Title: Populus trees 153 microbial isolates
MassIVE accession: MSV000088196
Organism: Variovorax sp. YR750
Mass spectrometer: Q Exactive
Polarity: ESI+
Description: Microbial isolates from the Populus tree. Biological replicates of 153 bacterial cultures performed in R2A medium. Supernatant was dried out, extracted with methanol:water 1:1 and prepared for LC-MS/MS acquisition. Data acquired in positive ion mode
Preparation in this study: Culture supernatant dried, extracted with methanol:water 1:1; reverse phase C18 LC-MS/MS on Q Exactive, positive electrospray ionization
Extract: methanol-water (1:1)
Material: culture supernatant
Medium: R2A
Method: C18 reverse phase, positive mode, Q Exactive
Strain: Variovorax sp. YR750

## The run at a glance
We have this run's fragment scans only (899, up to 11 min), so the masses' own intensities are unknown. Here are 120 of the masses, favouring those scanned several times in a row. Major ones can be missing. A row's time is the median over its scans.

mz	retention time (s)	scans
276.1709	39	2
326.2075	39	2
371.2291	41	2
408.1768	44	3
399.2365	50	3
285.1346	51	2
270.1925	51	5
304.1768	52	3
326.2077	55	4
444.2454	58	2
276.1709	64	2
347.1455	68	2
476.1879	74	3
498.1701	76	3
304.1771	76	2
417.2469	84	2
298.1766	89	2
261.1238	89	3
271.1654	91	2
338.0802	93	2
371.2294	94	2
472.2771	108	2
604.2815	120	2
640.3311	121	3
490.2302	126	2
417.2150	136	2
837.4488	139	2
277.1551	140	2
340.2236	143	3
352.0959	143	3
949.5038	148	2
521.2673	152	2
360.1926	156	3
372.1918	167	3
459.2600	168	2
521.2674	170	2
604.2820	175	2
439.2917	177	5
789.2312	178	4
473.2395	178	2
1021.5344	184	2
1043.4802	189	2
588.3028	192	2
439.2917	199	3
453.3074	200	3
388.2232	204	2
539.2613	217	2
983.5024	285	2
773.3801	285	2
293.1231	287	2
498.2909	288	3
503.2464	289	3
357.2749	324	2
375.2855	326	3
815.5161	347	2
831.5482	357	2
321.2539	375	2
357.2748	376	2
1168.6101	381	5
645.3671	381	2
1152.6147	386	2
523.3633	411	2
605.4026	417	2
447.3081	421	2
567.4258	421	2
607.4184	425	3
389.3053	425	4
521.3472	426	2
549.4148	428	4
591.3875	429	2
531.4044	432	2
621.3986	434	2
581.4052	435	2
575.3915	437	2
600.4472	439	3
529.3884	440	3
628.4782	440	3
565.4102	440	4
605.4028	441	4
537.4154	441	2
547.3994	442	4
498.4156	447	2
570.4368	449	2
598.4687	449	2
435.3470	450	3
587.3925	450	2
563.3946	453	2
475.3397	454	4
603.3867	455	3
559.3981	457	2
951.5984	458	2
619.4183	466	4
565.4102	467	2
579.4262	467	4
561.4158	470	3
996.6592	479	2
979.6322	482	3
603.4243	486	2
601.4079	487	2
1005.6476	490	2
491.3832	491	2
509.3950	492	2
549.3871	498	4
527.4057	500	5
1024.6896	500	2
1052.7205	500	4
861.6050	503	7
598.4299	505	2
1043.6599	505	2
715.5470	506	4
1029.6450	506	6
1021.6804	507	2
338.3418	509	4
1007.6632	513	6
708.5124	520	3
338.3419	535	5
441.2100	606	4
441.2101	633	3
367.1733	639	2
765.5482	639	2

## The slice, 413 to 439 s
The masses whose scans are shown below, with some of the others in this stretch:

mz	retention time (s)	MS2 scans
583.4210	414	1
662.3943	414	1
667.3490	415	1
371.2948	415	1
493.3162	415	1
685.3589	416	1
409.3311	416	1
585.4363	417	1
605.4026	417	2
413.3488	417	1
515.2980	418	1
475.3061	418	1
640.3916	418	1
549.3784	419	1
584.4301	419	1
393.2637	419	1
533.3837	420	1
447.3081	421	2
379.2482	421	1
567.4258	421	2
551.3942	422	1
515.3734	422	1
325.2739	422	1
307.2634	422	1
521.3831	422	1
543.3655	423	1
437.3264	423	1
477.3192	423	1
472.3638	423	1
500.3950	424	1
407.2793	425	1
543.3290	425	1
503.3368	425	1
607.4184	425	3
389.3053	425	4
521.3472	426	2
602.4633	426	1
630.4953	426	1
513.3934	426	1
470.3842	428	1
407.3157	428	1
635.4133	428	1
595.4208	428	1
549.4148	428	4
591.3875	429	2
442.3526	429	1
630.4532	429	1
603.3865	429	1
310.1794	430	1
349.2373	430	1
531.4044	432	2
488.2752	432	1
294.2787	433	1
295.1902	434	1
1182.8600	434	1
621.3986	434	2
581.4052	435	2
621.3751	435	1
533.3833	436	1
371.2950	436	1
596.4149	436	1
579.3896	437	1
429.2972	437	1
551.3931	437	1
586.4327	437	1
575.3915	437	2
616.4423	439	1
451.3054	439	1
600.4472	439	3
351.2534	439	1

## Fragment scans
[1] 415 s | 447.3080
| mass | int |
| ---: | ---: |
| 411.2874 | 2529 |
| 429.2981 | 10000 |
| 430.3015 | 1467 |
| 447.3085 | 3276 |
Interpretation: Ion C25H44NaO5+, likely [M+Na]+ of C25H44O5; structure open. This scan alone may not settle the call. Estimated probability 0.76.
Peak assignments: 447.3085 C25H44NaO5+ (precursor); 429.2981 C25H42NaO4+ (loss of H2O)

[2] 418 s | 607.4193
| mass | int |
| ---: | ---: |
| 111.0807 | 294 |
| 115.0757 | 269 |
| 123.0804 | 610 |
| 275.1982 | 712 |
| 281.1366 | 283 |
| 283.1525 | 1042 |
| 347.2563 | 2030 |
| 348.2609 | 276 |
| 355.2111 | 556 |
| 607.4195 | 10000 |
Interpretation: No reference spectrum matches. Ranked ion formulas (unconfirmed): C33H60NaO8+, score 0.12. Fragments with one fitting formula: 123.0804 C8H11O+, 115.0757 C6H11O2+, 111.0807 C7H11O+.

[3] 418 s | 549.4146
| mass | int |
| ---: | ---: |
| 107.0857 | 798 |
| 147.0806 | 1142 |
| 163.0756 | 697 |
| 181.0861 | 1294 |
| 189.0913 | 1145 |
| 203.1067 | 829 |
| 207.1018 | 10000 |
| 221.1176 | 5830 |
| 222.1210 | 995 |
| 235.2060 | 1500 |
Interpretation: Best ion formula, uncertain: C33H57O6+. Estimated probability 0.65.
Peak assignments: 235.2060 C16H27O+; 221.1176 C13H17O3+; 207.1018 C12H15O3+; 203.1067 C13H15O2+; 189.0913 C12H13O2+; 181.0861 C10H13O3+; 163.0756 C10H11O2+; 147.0806 C10H11O+; 107.0857 C8H11+

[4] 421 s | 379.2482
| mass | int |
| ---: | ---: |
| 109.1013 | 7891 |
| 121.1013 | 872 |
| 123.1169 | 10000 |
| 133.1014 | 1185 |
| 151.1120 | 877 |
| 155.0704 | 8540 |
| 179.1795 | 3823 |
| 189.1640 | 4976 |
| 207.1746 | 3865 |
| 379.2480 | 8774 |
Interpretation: Composition C22H35O5+; not identified further. Estimated probability 1.00.
Peak assignments: 379.2480 C22H35O5+ (precursor); 207.1746 C14H23O+; 189.1640 C14H21+; 179.1795 C13H23+; 155.0704 C8H11O3+; 151.1120 C10H15O+; 133.1014 C10H13+; 123.1169 C9H15+; 121.1013 C9H13+; 109.1013 C8H13+

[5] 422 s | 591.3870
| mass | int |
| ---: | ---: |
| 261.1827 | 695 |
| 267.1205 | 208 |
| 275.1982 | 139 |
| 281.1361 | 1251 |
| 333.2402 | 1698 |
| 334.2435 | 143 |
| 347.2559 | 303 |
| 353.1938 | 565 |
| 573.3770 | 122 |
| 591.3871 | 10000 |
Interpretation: Ion C32H56NaO8+, likely [M+Na]+ of C32H56O8; structure open. Estimated probability 0.98.
Peak assignments: 591.3871 C32H56NaO8+ (precursor); 573.3770 C32H54NaO7+ (loss of H2O); 353.1938 C17H30NaO6+; 347.2559 C20H36NaO3+; 333.2402 C19H34NaO3+; 281.1361 C13H22NaO5+; 275.1982 C16H28NaO2+; 267.1205 C12H20NaO5+; 261.1827 C15H26NaO2+

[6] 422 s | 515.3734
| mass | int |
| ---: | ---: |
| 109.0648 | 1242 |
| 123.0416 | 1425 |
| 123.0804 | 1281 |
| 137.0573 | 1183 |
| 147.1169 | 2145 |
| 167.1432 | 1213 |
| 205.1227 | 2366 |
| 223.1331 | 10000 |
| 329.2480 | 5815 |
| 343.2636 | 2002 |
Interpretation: Best ion formula, uncertain: C32H51O5+. Estimated probability 0.89.
Peak assignments: 343.2636 C23H35O2+; 329.2480 C22H33O2+; 223.1331 C13H19O3+; 205.1227 C13H17O2+; 167.1432 C11H19O+; 147.1169 C11H15+; 123.0804 C8H11O+; 109.0648 C7H9O+

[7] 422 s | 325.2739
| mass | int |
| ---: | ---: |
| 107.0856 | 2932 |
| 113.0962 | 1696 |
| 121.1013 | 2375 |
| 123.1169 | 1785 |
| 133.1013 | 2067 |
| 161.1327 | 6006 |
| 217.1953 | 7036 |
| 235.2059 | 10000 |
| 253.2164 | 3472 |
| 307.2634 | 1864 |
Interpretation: Composition C20H37O3+; not identified further. Estimated probability 0.99.
Peak assignments: 307.2634 C20H35O2+ (loss of H2O); 253.2164 C16H29O2+ (loss of C4H8O); 235.2059 C16H27O+ (loss of C4H10O2); 161.1327 C12H17+; 133.1013 C10H13+; 123.1169 C9H15+; 121.1013 C9H13+; 113.0962 C7H13O+; 107.0856 C8H11+

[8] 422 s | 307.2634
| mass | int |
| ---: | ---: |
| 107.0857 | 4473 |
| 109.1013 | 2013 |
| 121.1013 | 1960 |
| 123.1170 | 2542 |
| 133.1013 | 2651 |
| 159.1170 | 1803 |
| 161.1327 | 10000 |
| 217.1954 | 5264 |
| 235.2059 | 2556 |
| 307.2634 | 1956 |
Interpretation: Composition C20H35O2+; not identified further. Estimated probability 1.00.
Peak assignments: 307.2634 C20H35O2+ (precursor); 235.2059 C16H27O+ (loss of C4H8O); 217.1954 C16H25+ (loss of C4H10O2); 161.1327 C12H17+; 159.1170 C12H15+; 133.1013 C10H13+; 123.1170 C9H15+; 121.1013 C9H13+; 109.1013 C8H13+; 107.0857 C8H11+

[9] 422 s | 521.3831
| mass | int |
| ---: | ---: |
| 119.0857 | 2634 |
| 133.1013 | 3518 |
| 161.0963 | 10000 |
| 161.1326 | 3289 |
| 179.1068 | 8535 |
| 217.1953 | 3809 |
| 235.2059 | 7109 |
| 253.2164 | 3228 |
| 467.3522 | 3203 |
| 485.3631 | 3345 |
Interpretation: Best ion formula, uncertain: C31H53O6+. Estimated probability 0.72.
Peak assignments: 485.3631 C31H49O4+ (loss of 2 H2O); 467.3522 C31H47O3+ (loss of 3 H2O); 253.2164 C16H29O2+; 235.2059 C16H27O+; 217.1953 C16H25+; 179.1068 C11H15O2+; 161.1326 C12H17+; 161.0963 C11H13O+; 133.1013 C10H13+; 119.0857 C9H11+

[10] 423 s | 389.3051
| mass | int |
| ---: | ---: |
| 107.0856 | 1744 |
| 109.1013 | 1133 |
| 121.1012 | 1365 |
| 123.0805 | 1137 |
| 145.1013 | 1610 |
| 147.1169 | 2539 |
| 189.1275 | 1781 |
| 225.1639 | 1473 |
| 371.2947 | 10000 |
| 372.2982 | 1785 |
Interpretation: Composition C25H41O3+; not identified further. Estimated probability 1.00.
Peak assignments: 371.2947 C25H39O2+ (loss of H2O); 189.1275 C13H17O+; 147.1169 C11H15+; 145.1013 C11H13+; 123.0805 C8H11O+; 121.1012 C9H13+; 109.1013 C8H13+; 107.0856 C8H11+

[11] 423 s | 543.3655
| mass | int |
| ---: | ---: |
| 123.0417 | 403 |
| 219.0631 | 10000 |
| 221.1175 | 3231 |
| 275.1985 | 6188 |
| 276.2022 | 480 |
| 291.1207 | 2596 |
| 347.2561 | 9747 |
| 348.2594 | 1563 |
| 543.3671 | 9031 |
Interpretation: Best ion formula, uncertain: C31H52NaO6+. This ion alone may not settle the call. Estimated probability 0.71.
Peak assignments: 543.3671 C31H52NaO6+ (precursor); 347.2561 C20H36NaO3+; 291.1207 C14H20NaO5+; 275.1985 C16H28NaO2+; 221.1175 C13H17O3+; 219.0631 C10H12NaO4+; 123.0417 C5H8NaO2+

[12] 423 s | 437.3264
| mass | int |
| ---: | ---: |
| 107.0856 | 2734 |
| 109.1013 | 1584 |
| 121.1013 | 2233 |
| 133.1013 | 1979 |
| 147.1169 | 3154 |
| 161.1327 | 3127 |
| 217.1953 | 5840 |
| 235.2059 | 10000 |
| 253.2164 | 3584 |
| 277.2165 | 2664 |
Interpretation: Composition C26H45O5+; not identified further. Estimated probability 0.98.
Peak assignments: 277.2165 C18H29O2+; 253.2164 C16H29O2+; 235.2059 C16H27O+; 217.1953 C16H25+; 161.1327 C12H17+; 147.1169 C11H15+; 133.1013 C10H13+; 121.1013 C9H13+; 109.1013 C8H13+; 107.0856 C8H11+

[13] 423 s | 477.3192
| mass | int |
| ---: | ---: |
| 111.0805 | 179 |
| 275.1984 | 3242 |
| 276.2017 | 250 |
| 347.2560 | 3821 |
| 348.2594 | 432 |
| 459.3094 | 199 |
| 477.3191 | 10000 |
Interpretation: Ion C26H46NaO6+, likely [M+Na]+ of C26H46O6; structure open. Estimated probability 0.92.
Peak assignments: 477.3191 C26H46NaO6+ (precursor); 459.3094 C26H44NaO5+ (loss of H2O); 347.2560 C20H36NaO3+; 275.1984 C16H28NaO2+; 111.0805 C7H11O+

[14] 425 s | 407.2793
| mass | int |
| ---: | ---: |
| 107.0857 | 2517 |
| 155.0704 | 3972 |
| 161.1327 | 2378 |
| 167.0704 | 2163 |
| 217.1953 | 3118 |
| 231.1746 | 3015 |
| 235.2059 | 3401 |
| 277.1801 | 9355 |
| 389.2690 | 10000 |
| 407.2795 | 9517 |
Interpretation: Composition C24H39O5+; not identified further. Estimated probability 1.00.
Peak assignments: 407.2795 C24H39O5+ (precursor); 389.2690 C24H37O4+ (loss of H2O); 277.1801 C17H25O3+; 235.2059 C16H27O+; 231.1746 C16H23O+; 217.1953 C16H25+; 167.0704 C9H11O3+; 161.1327 C12H17+; 155.0704 C8H11O3+; 107.0857 C8H11+

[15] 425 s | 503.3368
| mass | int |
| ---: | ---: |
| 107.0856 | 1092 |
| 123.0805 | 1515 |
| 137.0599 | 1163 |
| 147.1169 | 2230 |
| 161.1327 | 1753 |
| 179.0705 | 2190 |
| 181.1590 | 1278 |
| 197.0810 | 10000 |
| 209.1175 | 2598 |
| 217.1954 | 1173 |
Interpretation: Composition C30H47O6+; not identified further. Estimated probability 0.97.
Peak assignments: 217.1954 C16H25+; 209.1175 C12H17O3+; 197.0810 C10H13O4+; 181.1590 C12H21O+; 179.0705 C10H11O3+; 161.1327 C12H17+; 147.1169 C11H15+; 137.0599 C8H9O2+; 123.0805 C8H11O+; 107.0856 C8H11+

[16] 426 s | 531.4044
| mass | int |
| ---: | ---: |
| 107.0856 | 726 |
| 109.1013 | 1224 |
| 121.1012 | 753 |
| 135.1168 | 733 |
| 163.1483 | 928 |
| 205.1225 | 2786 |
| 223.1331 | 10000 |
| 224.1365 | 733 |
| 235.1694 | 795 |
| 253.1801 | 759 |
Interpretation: Composition C33H55O5+; not identified further. Estimated probability 0.99.
Peak assignments: 253.1801 C15H25O3+; 235.1694 C15H23O2+; 223.1331 C13H19O3+; 205.1225 C13H17O2+; 163.1483 C12H19+; 135.1168 C10H15+; 121.1012 C9H13+; 109.1013 C8H13+; 107.0856 C8H11+

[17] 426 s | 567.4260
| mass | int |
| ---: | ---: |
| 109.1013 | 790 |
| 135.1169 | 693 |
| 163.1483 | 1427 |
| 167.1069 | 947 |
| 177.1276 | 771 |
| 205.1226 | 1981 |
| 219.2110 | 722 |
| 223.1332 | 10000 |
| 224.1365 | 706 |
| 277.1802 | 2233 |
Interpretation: Best ion formula, uncertain: C33H59O7+. Estimated probability 0.53.
Peak assignments: 277.1802 C17H25O3+; 223.1332 C13H19O3+; 219.2110 C16H27+; 205.1226 C13H17O2+; 177.1276 C12H17O+; 167.1069 C10H15O2+; 163.1483 C12H19+; 135.1169 C10H15+; 109.1013 C8H13+

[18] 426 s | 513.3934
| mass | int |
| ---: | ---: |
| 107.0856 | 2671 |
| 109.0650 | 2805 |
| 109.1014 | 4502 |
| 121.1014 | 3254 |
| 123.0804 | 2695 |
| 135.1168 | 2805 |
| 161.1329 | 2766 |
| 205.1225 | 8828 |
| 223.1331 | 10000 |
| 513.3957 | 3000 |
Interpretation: Composition C33H53O4+; not identified further. Estimated probability 0.98.
Peak assignments: 513.3957 C33H53O4+ (precursor); 223.1331 C13H19O3+; 205.1225 C13H17O2+; 161.1329 C12H17+; 135.1168 C10H15+; 123.0804 C8H11O+; 121.1014 C9H13+; 109.1014 C8H13+; 109.0650 C7H9O+; 107.0856 C8H11+

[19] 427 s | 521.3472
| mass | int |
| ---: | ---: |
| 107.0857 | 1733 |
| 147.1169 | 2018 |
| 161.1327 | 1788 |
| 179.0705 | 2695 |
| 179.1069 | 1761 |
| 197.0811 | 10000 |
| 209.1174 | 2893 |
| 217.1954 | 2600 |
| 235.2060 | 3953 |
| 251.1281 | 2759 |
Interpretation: Best ion formula, uncertain: C30H49O7+. Estimated probability 0.89.
Peak assignments: 251.1281 C14H19O4+; 235.2060 C16H27O+; 217.1954 C16H25+; 209.1174 C12H17O3+; 197.0811 C10H13O4+; 179.1069 C11H15O2+; 179.0705 C10H11O3+; 161.1327 C12H17+; 147.1169 C11H15+; 107.0857 C8H11+

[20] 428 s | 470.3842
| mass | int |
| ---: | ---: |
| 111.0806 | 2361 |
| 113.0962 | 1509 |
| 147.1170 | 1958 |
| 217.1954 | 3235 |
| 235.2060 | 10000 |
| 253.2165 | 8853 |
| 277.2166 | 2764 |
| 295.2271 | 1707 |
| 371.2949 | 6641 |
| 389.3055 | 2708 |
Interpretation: Ion C27H52NO5+, likely [M+NH4]+ of C27H48O5; structure open. Estimated probability 0.84.
Peak assignments: 389.3055 C25H41O3+; 371.2949 C25H39O2+; 295.2271 C18H31O3+; 253.2165 C16H29O2+; 235.2060 C16H27O+; 217.1954 C16H25+; 147.1170 C11H15+; 113.0962 C7H13O+; 111.0806 C7H11O+

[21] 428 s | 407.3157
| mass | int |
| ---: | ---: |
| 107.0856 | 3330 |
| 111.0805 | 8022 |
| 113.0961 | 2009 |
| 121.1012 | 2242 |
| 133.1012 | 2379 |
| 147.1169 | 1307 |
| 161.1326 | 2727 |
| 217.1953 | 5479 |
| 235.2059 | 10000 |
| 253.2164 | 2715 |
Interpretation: Composition C25H43O4+; not identified further. Estimated probability 0.97.
Peak assignments: 253.2164 C16H29O2+; 235.2059 C16H27O+; 217.1953 C16H25+; 161.1326 C12H17+; 147.1169 C11H15+; 133.1012 C10H13+; 121.1012 C9H13+; 113.0961 C7H13O+; 111.0805 C7H11O+; 107.0856 C8H11+

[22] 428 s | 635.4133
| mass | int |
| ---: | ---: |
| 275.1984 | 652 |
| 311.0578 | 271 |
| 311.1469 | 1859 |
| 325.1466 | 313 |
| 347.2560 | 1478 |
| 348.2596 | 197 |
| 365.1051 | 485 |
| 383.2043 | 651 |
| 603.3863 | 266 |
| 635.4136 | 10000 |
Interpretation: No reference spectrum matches. No confident formula. Precursor loses CH4O to 603.3863.

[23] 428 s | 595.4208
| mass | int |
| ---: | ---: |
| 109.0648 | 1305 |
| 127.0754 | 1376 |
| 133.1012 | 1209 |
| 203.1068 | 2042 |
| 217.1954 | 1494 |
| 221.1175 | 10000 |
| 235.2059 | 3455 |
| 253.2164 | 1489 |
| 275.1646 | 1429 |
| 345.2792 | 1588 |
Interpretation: Best ion formula, uncertain: C34H59O8+. Estimated probability 0.53.
Peak assignments: 345.2792 C23H37O2+; 275.1646 C17H23O3+; 253.2164 C16H29O2+; 235.2059 C16H27O+; 221.1175 C13H17O3+; 217.1954 C16H25+; 203.1068 C13H15O2+; 133.1012 C10H13+; 127.0754 C7H11O2+; 109.0648 C7H9O+

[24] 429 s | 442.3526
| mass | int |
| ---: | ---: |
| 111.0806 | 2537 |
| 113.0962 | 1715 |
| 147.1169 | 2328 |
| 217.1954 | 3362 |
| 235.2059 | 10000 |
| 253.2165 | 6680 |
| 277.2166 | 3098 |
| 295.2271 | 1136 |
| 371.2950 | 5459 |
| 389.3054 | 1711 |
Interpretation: Ion C25H48NO5+, likely [M+NH4]+ of C25H44O5; structure open. Estimated probability 0.95.
Peak assignments: 389.3054 C25H41O3+ (loss of 2 H2O + NH3); 371.2950 C25H39O2+; 295.2271 C18H31O3+; 253.2165 C16H29O2+; 235.2059 C16H27O+; 217.1954 C16H25+; 147.1169 C11H15+; 113.0962 C7H13O+; 111.0806 C7H11O+

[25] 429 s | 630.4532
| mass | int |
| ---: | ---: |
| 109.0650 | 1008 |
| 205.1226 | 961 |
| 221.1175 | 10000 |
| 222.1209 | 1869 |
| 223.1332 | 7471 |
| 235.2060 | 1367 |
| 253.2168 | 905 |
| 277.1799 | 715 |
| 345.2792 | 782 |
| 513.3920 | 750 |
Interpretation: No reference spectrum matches. No confident formula. Fragments with one fitting formula: 109.0650 C7H9O+.

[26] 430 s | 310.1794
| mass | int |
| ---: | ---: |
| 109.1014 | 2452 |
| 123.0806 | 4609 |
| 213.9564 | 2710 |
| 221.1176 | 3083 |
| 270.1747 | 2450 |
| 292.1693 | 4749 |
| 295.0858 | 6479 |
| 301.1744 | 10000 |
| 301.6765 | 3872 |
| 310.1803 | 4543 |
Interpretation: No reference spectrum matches. No confident formula. Precursor loses H2O to 292.1693. Fragments with one fitting formula: 123.0806 C8H11O+, 109.1014 C8H13+.

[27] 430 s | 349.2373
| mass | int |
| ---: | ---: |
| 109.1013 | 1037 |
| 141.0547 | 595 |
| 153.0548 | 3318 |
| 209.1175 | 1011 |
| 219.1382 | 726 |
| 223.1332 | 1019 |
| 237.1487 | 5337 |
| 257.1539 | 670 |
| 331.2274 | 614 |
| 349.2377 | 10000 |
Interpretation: Composition C21H33O4+; not identified further. Estimated probability 1.00.
Peak assignments: 349.2377 C21H33O4+ (precursor); 331.2274 C21H31O3+ (loss of H2O); 237.1487 C14H21O3+; 223.1332 C13H19O3+; 219.1382 C14H19O2+; 209.1175 C12H17O3+; 153.0548 C8H9O3+; 141.0547 C7H9O3+; 109.1013 C8H13+

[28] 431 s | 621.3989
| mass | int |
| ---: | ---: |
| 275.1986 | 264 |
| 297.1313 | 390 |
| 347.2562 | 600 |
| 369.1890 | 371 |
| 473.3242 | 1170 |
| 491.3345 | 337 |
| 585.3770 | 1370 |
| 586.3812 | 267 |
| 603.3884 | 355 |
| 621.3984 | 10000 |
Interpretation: Ion C33H58NaO9+, likely [M+Na]+ of C33H58O9; structure open. Estimated probability 0.84.
Peak assignments: 621.3984 C33H58NaO9+ (precursor); 603.3884 C33H56NaO8+ (loss of H2O); 491.3345 C27H48NaO6+; 473.3242 C27H46NaO5+; 369.1890 C17H30NaO7+; 347.2562 C20H36NaO3+; 297.1313 C13H22NaO6+; 275.1986 C16H28NaO2+

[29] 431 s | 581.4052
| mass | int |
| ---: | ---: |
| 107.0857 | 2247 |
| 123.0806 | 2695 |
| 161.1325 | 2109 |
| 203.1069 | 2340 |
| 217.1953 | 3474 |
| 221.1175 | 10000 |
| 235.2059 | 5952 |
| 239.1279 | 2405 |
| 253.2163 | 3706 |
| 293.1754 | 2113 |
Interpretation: Composition C33H57O8+; not identified further. Estimated probability 0.99.
Peak assignments: 293.1754 C17H25O4+; 253.2163 C16H29O2+; 239.1279 C13H19O4+; 235.2059 C16H27O+; 221.1175 C13H17O3+; 217.1953 C16H25+; 203.1069 C13H15O2+; 161.1325 C12H17+; 123.0806 C8H11O+; 107.0857 C8H11+

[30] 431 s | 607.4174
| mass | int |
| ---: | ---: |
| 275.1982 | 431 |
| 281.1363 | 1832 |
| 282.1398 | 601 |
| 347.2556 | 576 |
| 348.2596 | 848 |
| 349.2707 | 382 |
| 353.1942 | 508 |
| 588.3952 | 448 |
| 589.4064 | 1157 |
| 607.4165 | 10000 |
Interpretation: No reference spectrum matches. No confident formula. Precursor loses H2O to 589.4064.

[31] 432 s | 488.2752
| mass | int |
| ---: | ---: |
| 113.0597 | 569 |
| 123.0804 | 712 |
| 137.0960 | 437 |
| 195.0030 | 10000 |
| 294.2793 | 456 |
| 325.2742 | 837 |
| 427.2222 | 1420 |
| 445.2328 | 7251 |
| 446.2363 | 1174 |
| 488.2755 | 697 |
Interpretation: Tentatively the lipid LPE 17:1 (C22H44NO7P, [M+Na]+). Estimated probability 0.53.
Peak assignments: 488.2755 C22H44NNaO7P+ (precursor); 445.2328 C20H39NaO7P+ (loss of C2H5N); 427.2222 C20H37NaO6P+ (loss of C2H7NO); 325.2742 C20H37O3+; 294.2793 C19H36NO+; 195.0030 C3H9NaO6P+; 137.0960 C9H13O+; 123.0804 C8H11O+; 113.0597 C6H9O2+

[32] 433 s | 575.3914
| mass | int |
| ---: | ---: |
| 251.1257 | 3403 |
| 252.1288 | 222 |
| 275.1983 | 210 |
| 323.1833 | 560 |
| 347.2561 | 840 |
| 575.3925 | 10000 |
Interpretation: Best ion formula, uncertain: C32H56NaO7+. This ion alone may not settle the call. Estimated probability 0.53.
Peak assignments: 575.3925 C32H56NaO7+ (precursor); 347.2561 C20H36NaO3+; 323.1833 C16H28NaO5+; 275.1983 C16H28NaO2+; 251.1257 C12H20NaO4+

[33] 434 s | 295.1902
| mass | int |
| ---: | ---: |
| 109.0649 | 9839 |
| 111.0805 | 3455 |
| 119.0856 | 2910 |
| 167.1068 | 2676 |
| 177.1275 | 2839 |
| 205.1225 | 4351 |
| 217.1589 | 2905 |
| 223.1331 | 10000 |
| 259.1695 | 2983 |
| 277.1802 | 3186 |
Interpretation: Composition C17H27O4+; not identified further. Estimated probability 0.98.
Peak assignments: 277.1802 C17H25O3+ (loss of H2O); 259.1695 C17H23O2+ (loss of 2 H2O); 223.1331 C13H19O3+ (loss of C4H8O); 217.1589 C15H21O+ (loss of C2H6O3); 205.1225 C13H17O2+ (loss of C4H10O2); 177.1275 C12H17O+; 167.1068 C10H15O2+; 119.0856 C9H11+; 111.0805 C7H11O+; 109.0649 C7H9O+

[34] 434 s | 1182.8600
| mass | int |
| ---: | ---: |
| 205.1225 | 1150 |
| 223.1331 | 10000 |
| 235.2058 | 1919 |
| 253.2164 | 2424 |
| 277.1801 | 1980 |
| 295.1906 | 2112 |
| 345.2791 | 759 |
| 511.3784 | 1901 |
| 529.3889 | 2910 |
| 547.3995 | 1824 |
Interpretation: Ion C66H120NO16+, likely [2M+NH4]+ of C33H58O8; structure open. This ion alone may not settle the call. Estimated probability 0.84.
Peak assignments: 511.3784 C33H51O4+; 345.2791 C23H37O2+; 295.1906 C17H27O4+; 277.1801 C17H25O3+; 253.2164 C16H29O2+; 235.2058 C16H27O+; 223.1331 C13H19O3+; 205.1225 C13H17O2+

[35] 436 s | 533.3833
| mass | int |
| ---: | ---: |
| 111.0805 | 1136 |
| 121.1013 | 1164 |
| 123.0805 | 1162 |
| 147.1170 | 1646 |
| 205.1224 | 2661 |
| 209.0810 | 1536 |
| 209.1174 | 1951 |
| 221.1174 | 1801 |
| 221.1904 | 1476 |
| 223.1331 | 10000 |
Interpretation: Composition C32H53O6+; not identified further. Estimated probability 0.99.
Peak assignments: 223.1331 C13H19O3+; 221.1904 C15H25O+; 221.1174 C13H17O3+; 209.1174 C12H17O3+; 209.0810 C11H13O4+; 205.1224 C13H17O2+; 147.1170 C11H15+; 123.0805 C8H11O+; 121.1013 C9H13+; 111.0805 C7H11O+

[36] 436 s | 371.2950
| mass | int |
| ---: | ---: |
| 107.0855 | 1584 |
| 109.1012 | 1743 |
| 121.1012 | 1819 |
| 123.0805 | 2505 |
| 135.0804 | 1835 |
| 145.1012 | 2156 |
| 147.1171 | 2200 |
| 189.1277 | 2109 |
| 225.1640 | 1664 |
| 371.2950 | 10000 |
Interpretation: Composition C25H39O2+; not identified further. Estimated probability 1.00.
Peak assignments: 371.2950 C25H39O2+ (precursor); 225.1640 C17H21+; 189.1277 C13H17O+; 147.1171 C11H15+; 145.1012 C11H13+; 135.0804 C9H11O+; 123.0805 C8H11O+; 121.1012 C9H13+; 109.1012 C8H13+; 107.0855 C8H11+

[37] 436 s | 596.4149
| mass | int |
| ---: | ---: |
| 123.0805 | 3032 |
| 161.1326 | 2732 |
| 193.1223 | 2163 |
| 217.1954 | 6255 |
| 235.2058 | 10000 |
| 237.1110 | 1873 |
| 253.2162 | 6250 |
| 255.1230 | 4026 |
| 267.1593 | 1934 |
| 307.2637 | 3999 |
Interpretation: Best ion formula, uncertain: C33H58NO8+. This ion alone may not settle the call. Estimated probability 0.80.
Peak assignments: 307.2637 C20H35O2+; 267.1593 C15H23O4+; 255.1230 C13H19O5+; 253.2162 C16H29O2+; 235.2058 C16H27O+; 217.1954 C16H25+; 193.1223 C12H17O2+; 161.1326 C12H17+; 123.0805 C8H11O+

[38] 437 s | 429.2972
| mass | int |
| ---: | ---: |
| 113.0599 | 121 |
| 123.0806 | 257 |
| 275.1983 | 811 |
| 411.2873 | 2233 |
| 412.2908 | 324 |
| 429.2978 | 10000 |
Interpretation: Best ion formula, uncertain: C25H42NaO4+. Estimated probability 0.68.
Peak assignments: 429.2978 C25H42NaO4+ (precursor); 411.2873 C25H40NaO3+ (loss of H2O); 275.1983 C16H28NaO2+; 123.0806 C8H11O+; 113.0599 C6H9O2+

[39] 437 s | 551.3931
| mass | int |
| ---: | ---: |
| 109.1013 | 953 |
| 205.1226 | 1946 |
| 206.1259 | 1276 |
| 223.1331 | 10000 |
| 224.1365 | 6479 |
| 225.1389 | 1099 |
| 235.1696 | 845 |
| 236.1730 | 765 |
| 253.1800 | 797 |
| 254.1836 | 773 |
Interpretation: Best ion formula, uncertain: C32H55O7+. This ion alone may not settle the call. Estimated probability 0.58.
Peak assignments: 253.1800 C15H25O3+; 235.1696 C15H23O2+; 223.1331 C13H19O3+; 205.1226 C13H17O2+; 109.1013 C8H13+

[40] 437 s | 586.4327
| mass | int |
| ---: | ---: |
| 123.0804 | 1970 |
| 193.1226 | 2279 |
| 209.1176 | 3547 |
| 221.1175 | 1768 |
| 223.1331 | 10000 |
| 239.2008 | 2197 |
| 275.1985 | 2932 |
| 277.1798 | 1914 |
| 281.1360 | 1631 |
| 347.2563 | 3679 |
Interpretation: Ion C32H60NO8+, likely [M+NH4]+ of C32H56O8; structure open. Estimated probability 0.90.
Peak assignments: 277.1798 C17H25O3+; 239.2008 C15H27O2+; 223.1331 C13H19O3+; 221.1175 C13H17O3+; 209.1176 C12H17O3+; 193.1226 C12H17O2+; 123.0804 C8H11O+

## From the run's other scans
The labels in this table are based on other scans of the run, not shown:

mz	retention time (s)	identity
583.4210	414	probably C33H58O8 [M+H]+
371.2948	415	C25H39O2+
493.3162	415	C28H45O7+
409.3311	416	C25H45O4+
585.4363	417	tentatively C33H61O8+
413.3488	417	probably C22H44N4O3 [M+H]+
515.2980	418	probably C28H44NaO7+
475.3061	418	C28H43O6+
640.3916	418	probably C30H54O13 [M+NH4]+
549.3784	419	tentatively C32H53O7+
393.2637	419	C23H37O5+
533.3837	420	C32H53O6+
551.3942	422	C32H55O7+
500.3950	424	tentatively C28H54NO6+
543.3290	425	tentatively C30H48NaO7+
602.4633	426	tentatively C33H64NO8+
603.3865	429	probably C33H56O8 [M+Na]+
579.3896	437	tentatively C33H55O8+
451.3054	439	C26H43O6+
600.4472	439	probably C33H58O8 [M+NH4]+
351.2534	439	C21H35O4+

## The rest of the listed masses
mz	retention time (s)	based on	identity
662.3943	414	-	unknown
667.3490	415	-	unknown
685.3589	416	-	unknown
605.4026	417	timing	probably [M+Na]+ of the molecule that gives 583.4210 (C33H58O8)
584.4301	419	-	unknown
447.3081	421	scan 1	probably C25H44O5 [M+Na]+
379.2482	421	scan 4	C22H35O5+
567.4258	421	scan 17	tentatively C33H59O7+
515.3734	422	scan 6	tentatively C32H51O5+
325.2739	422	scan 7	C20H37O3+
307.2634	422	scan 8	C20H35O2+
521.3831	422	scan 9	tentatively C31H53O6+
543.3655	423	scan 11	tentatively C31H52NaO6+
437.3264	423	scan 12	C26H45O5+
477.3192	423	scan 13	probably C26H46O6 [M+Na]+
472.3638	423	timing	probably [M+NH4]+ of the molecule that gives 477.3192 (C26H46O6)
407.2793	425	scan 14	C24H39O5+
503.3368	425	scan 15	C30H47O6+
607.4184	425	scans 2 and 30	unknown
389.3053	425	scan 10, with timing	probably [M+H-2H2O]+ of the molecule that gives 442.3526 (C25H44O5)
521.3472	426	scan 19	tentatively C30H49O7+
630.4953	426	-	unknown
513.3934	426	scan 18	C33H53O4+
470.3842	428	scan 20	probably C27H48O5 [M+NH4]+
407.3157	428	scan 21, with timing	probably [M+H-H2O]+ of the molecule that gives 442.3526 (C25H44O5)
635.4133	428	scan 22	unknown
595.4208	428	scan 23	tentatively C34H59O8+
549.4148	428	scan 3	tentatively C33H57O6+
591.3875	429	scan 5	probably C32H56O8 [M+Na]+
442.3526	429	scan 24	probably C25H44O5 [M+NH4]+
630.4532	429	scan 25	unknown
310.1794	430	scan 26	unknown
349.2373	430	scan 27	C21H33O4+
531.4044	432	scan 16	C33H55O5+
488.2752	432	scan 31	tentatively LPE 17:1, C22H44NO7P [M+Na]+, often an added standard
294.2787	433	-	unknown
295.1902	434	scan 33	C17H27O4+
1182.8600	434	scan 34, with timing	probably [2M+NH4]+ of the molecule that gives 600.4472 (C33H58O8)
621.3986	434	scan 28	probably C33H58O9 [M+Na]+
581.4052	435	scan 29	C33H57O8+
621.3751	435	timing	probably [M+K]+ of the molecule that gives 600.4472 (C33H58O8)
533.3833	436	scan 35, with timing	probably [M+H-2H2O]+ of the molecule that gives 586.4327 (C32H56O8)
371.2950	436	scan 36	C25H39O2+
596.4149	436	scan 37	tentatively C33H58NO8+
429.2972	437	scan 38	tentatively C25H42NaO4+
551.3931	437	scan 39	tentatively C32H55O7+
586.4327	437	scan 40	probably C32H56O8 [M+NH4]+
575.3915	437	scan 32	tentatively C32H56NaO7+
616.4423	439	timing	probably [M+NH4]+ of the molecule that gives 621.3986 (C33H58O9)

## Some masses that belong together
- At 414 s, 2 masses probably come from one molecule, C33H58O8: 583.4210 [M+H]+ and 605.4026 [M+Na]+.
- At 423 s, 2 masses probably come from one molecule, C26H46O6: 477.3192 [M+Na]+ and 472.3638 [M+NH4]+.
- At 429 s, 3 masses probably come from one molecule, C25H44O5: 442.3526 [M+NH4]+, 407.3157 [M+H-H2O]+ and 389.3053 [M+H-2H2O]+.
- At 434 s, 2 masses probably come from one molecule, C33H58O9: 621.3986 [M+Na]+ and 616.4423 [M+NH4]+.
- At 437 s, 2 masses probably come from one molecule, C32H56O8: 586.4327 [M+NH4]+ and 533.3833 [M+H-2H2O]+.
- At 439 s, 3 masses probably come from one molecule, C33H58O8: 600.4472 [M+NH4]+, 621.3751 [M+K]+ and 1182.8600 [2M+NH4]+.